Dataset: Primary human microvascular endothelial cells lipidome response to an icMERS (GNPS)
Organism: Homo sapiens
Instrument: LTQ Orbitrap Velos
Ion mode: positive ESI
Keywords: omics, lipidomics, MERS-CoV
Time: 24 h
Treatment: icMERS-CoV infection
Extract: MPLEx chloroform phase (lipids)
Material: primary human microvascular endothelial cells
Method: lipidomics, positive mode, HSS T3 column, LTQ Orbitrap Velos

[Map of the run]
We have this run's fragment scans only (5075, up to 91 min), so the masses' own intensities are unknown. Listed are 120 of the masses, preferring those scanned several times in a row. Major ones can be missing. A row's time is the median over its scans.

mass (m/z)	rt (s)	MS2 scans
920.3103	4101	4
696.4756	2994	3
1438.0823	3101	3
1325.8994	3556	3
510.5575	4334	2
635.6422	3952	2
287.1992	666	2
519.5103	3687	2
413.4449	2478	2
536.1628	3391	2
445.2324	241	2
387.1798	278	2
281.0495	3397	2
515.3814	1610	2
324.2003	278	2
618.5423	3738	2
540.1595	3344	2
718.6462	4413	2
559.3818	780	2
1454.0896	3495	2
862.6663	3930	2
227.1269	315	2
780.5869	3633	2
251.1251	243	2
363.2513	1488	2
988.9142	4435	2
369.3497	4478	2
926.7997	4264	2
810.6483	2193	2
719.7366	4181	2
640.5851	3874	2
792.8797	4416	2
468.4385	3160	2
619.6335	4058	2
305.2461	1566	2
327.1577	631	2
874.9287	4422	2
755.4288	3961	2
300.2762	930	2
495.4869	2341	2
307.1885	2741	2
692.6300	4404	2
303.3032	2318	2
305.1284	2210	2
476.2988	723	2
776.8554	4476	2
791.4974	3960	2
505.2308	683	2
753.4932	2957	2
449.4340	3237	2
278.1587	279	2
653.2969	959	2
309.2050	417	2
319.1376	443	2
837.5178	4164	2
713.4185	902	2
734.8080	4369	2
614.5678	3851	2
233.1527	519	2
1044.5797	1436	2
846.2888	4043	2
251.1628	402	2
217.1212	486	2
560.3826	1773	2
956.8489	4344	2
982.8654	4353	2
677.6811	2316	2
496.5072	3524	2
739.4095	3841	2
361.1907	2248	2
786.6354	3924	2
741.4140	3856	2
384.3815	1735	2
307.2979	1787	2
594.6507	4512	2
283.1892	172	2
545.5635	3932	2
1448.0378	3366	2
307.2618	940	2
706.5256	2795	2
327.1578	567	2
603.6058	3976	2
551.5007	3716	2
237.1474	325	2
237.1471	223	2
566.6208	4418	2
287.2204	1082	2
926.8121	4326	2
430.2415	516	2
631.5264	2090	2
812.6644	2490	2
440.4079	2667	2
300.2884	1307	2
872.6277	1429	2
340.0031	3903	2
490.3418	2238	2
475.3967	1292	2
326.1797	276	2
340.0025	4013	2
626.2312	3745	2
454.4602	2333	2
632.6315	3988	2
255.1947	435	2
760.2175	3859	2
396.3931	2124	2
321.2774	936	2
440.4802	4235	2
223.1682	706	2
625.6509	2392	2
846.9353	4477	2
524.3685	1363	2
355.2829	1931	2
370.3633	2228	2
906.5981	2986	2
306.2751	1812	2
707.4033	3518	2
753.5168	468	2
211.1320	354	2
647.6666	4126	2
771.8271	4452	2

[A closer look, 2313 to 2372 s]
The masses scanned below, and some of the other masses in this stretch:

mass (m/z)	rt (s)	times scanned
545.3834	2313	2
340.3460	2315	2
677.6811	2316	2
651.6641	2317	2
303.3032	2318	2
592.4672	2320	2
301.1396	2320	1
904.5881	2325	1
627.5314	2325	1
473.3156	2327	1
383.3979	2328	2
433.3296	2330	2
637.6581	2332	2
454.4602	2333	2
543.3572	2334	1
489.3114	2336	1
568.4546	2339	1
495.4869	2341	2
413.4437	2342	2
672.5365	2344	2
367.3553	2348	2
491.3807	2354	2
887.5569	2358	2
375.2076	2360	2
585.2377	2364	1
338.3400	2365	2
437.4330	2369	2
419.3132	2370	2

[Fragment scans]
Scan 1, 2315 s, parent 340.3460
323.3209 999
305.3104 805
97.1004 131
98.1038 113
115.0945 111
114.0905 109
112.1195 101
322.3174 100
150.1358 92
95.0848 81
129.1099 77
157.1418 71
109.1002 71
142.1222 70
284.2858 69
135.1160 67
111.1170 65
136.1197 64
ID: Losses from the precursor: NH3 to 323.3209, H2O + NH3 to 305.3104. Small ions: 135.1160 C10H15+, 111.1170 C8H15+, 109.1002 C8H13+, 97.1004 C7H13+, 95.0848 C7H11+.

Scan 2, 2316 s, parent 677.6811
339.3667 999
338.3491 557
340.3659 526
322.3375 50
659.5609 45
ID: Tentative composition C44H87N2O2+. The selected precursor is its M+2 isotope peak.

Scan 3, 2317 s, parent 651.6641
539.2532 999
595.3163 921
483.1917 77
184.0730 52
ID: Tentative composition C42H85N2O2+. The selected precursor is its M+2 isotope peak.

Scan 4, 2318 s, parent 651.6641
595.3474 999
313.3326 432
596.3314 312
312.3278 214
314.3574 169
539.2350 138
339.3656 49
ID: Tentative composition C42H85N2O2+. The selected precursor is its M+2 isotope peak.

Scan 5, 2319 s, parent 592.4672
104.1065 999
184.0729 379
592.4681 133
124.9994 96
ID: Ion C32H67NO6P+, likely [M+H]+ of C32H66NO6P; structure open.
Peaks: 104.1065 C5H14NO+; 124.9994 C2H6O4P+; 184.0729 C5H15NO4P+; 592.4681 C32H67NO6P+ (precursor)

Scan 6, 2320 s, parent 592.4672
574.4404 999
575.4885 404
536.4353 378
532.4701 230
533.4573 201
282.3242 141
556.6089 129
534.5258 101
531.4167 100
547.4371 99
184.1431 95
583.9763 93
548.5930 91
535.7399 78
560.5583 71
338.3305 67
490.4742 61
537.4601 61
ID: The ion is C32H67NO6P+. This scan alone may not settle the call.

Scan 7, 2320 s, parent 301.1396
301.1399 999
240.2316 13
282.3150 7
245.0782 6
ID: Tentative composition C16H22NaO4+. This scan alone may not settle the call.

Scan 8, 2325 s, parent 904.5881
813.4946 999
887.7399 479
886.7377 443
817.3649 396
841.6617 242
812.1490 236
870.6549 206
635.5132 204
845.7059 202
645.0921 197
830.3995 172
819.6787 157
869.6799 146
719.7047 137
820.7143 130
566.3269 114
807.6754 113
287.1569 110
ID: Tentative composition C47H87NO13P+. Much of the strong signal is not assigned to this ion.

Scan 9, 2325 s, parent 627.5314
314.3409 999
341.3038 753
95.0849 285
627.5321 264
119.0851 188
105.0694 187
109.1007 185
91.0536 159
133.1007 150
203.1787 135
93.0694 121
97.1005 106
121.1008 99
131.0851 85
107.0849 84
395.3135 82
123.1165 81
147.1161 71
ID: The ion is C41H71O4+. Class: Glycerolipids.
Peaks: 91.0536 C7H7+; 93.0694 C7H9+; 95.0849 C7H11+; 97.1005 C7H13+; 105.0694 C8H9+; 107.0849 C8H11+; 109.1007 C8H13+; 119.0851 C9H11+; 121.1008 C9H13+; 123.1165 C9H15+; 131.0851 C10H11+; 133.1007 C10H13+; 147.1161 C11H15+; 203.1787 C15H23+; 341.3038 C21H41O3+; 395.3135 C24H43O4+; 627.5321 C41H71O4+ (precursor)

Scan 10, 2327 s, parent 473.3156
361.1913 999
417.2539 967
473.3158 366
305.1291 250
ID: Ion C29H46O3P+, likely [M+H]+ of C29H45O3P; structure open.
Peaks: 305.1291 C17H22O3P+; 361.1913 C21H30O3P+; 417.2539 C25H38O3P+; 473.3158 C29H46O3P+ (precursor)

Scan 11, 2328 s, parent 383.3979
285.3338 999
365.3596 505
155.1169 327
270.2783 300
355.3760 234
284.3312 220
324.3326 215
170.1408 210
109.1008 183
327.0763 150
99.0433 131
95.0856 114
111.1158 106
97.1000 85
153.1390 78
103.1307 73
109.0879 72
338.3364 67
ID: Small ions: 109.1008 C8H13+, 95.0856 C7H11+.

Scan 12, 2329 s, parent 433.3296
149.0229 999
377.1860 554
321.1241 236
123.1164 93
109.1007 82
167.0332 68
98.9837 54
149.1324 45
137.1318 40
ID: Ion C27H45O4+, likely [M+H]+ of C27H44O4; structure open.
Peaks: 109.1007 C8H13+; 123.1164 C9H15+; 137.1318 C10H17+; 149.0229 C8H5O3+; 149.1324 C11H17+; 167.0332 C8H7O4+

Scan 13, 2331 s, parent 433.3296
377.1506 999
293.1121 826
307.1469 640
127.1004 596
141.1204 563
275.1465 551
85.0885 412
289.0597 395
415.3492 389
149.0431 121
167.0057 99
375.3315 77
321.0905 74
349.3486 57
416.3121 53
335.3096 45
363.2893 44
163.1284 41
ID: Tentative composition C27H45O4+. This scan alone may not settle the call. Much of the strong signal is not assigned to this ion.

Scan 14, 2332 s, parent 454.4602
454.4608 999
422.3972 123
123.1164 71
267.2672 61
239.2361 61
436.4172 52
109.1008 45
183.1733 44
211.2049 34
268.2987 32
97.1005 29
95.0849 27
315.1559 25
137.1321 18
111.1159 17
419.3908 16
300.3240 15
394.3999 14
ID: Tentative composition C29H60NO2+. This scan alone may not settle the call.
Peaks: 95.0849 C7H11+; 97.1005 C7H13+; 109.1008 C8H13+; 111.1159 C8H15+; 123.1164 C9H15+; 137.1321 C10H17+; 183.1733 C12H23O+; 211.2049 C14H27O+; 239.2361 C16H31O+; 267.2672 C18H35O+; 268.2987 C18H38N+; 300.3240 C19H42NO+; 454.4608 C29H60NO2+ (precursor)

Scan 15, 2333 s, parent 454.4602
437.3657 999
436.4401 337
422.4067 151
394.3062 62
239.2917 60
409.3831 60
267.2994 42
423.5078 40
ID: Tentative composition C29H60NO2+. This scan alone may not settle the call. Much of the strong signal is not assigned to this ion.

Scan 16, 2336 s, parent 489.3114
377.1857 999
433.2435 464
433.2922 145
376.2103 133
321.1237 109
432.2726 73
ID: Ion C29H46O4P+, likely [M+H]+ of C29H45O4P; structure open.
Peaks: 321.1237 C17H22O4P+; 377.1857 C21H30O4P+
Possible structures for C29H45O4P [M+H]+ (probability): bis(2,4-ditert-butylphenyl) methyl phosphate, COP(=O)(Oc1ccc(C(C)(C)C)cc1C(C)(C)C)Oc1ccc(C(C)(C)C)cc1C(C)(C)C, p=0.37; other, p=0.63

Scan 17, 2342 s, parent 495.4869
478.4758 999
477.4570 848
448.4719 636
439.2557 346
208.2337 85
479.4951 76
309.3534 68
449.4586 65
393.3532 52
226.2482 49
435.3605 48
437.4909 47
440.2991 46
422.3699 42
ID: The ion is C31H63N2O2+. This scan alone may not settle the call.

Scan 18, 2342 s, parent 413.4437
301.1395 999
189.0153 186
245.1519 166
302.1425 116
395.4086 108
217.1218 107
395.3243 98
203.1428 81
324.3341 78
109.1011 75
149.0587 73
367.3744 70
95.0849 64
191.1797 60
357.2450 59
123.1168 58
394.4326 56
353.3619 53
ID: Small ions: 123.1168 C9H15+, 109.1011 C8H13+, 95.0849 C7H11+.

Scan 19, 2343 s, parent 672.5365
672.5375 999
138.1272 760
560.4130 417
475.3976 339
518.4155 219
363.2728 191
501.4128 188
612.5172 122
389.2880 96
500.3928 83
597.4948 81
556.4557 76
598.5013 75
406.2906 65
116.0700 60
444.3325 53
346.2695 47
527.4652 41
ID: Tentative composition C38H74NO8+. This scan alone may not settle the call.
Peaks: 116.0700 C5H10NO2+; 138.1272 C9H16N+; 363.2728 C19H39O6+; 389.2880 C21H41O6+; 475.3976 C27H55O6+; 500.3928 C28H54NO6+; 501.4128 C29H57O6+; 527.4652 C32H63O5+; 556.4557 C32H62NO6+; 560.4130 C30H58NO8+; 598.5013 C35H68NO6+; 612.5172 C36H70NO6+; 672.5375 C38H74NO8+ (precursor)

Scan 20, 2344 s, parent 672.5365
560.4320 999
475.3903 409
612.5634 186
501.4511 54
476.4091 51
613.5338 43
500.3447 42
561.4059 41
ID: Tentative composition C38H74NO8+. This scan alone may not settle the call.

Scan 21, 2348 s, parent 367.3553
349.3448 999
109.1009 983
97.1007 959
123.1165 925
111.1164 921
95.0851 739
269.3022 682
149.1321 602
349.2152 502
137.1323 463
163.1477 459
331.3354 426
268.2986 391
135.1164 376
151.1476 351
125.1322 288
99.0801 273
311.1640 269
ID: The ion is C24H47O2+. This scan alone may not settle the call.
Peaks: 95.0851 C7H11+; 97.1007 C7H13+; 99.0801 C6H11O+; 109.1009 C8H13+; 111.1164 C8H15+; 123.1165 C9H15+; 125.1322 C9H17+; 135.1164 C10H15+; 137.1323 C10H17+; 149.1321 C11H17+; 151.1476 C11H19+; 163.1477 C12H19+; 331.3354 C24H43+; 349.3448 C24H45O+

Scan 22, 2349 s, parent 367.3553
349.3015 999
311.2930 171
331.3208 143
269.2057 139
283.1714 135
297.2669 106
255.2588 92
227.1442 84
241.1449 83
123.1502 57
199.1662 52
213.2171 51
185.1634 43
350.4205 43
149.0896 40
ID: Tentative composition C24H47O2+. Much of the strong signal is not assigned to this ion.

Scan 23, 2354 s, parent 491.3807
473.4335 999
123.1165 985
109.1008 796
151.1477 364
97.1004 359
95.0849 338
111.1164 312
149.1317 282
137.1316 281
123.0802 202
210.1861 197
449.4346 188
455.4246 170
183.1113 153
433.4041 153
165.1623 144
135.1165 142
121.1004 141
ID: Small ions: 151.1477 C11H19+, 149.1317 C11H17+, 137.1316 C10H17+, 135.1165 C10H15+, 123.1165 C9H15+, 123.0802 C8H11O+, 121.1004 C9H13+, 111.1164 C8H15+, 109.1008 C8H13+, 97.1004 C7H13+, 95.0849 C7H11+.

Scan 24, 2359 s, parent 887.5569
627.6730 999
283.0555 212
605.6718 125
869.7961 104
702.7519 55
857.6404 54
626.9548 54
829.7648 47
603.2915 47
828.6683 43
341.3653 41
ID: The ion is C45H85NaO13P+. This scan alone may not settle the call. Much of the strong signal is not assigned to this ion.

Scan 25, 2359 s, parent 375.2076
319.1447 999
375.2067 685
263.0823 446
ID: Losses from the precursor: C4H8 to 319.1447. Candidate ion formulas, none certain: C23H32ClO2+ 0.09.

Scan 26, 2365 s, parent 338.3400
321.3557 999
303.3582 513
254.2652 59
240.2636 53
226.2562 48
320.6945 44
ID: The ion is C22H44NO+. This scan alone may not settle the call. Much of the strong signal is not assigned to this ion.

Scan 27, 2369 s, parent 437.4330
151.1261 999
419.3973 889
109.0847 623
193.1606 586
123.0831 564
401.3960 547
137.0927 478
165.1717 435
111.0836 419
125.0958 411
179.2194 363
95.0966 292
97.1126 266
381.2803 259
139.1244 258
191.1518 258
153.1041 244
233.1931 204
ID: The ion is C29H57O2+. This scan alone may not settle the call. Much of the strong signal is not assigned to this ion.

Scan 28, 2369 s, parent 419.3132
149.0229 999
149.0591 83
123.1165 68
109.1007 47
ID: [M+H]+ of C26H42O4; a weak lead is Diisononyl phthalate, CC(C)CCCCCCOC(=O)c1ccccc1C(=O)OCCCCCCC(C)C or something close to it.
Peaks: 109.1007 C8H13+; 123.1165 C9H15+; 149.0229 C8H5O3+; 149.0591 C9H9O2+

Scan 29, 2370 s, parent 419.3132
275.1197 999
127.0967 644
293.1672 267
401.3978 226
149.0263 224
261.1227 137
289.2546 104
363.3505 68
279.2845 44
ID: The ion is C26H43O4+. This scan alone may not settle the call. Much of the strong signal is not assigned to this ion.

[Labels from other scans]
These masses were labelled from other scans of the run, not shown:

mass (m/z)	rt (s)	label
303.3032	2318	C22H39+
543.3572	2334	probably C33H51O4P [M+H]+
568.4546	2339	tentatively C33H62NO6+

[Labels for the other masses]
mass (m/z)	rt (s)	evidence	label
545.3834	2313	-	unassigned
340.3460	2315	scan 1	unassigned
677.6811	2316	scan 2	perhaps an isotope peak of C44H87N2O2+
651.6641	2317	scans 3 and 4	perhaps an isotope peak of C42H85N2O2+
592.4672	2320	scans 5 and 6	probably C32H66NO6P [M+H]+
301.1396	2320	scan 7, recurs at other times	tentatively C16H22NaO4+ (perhaps background, or a peak's tail)
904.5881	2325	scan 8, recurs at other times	tentatively C47H87NO13P+ (the spectrum may be mixed) (perhaps background, or a peak's tail)
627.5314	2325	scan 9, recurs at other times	C41H71O4+ (perhaps background, or a peak's tail)
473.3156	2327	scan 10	probably C29H45O3P [M+H]+
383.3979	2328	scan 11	unassigned
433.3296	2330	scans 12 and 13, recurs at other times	probably C27H44O4 [M+H]+ (perhaps background, or a peak's tail)
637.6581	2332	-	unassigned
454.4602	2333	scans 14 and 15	tentatively C29H60NO2+
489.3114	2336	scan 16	probably C29H45O4P [M+H]+
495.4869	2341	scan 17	probably C31H63N2O2+
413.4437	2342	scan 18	unassigned
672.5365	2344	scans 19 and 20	tentatively C38H74NO8+
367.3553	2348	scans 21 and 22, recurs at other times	probably C24H47O2+ (perhaps background, or a peak's tail)
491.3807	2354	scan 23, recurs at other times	unassigned (perhaps background, or a peak's tail)
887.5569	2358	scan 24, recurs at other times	probably C45H85NaO13P+ (the spectrum may be mixed) (perhaps background, or a peak's tail)
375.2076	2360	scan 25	unassigned
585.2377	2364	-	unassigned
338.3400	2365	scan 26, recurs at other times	probably C22H44NO+ (the spectrum may be mixed) (perhaps background, or a peak's tail)
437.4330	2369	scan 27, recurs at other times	probably C29H57O2+ (the spectrum may be mixed) (perhaps background, or a peak's tail)
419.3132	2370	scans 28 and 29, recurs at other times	tentatively Diisononyl phthalate or an isomer, C26H42O4 [M+H]+, usually a lab contaminant (perhaps background, or a peak's tail)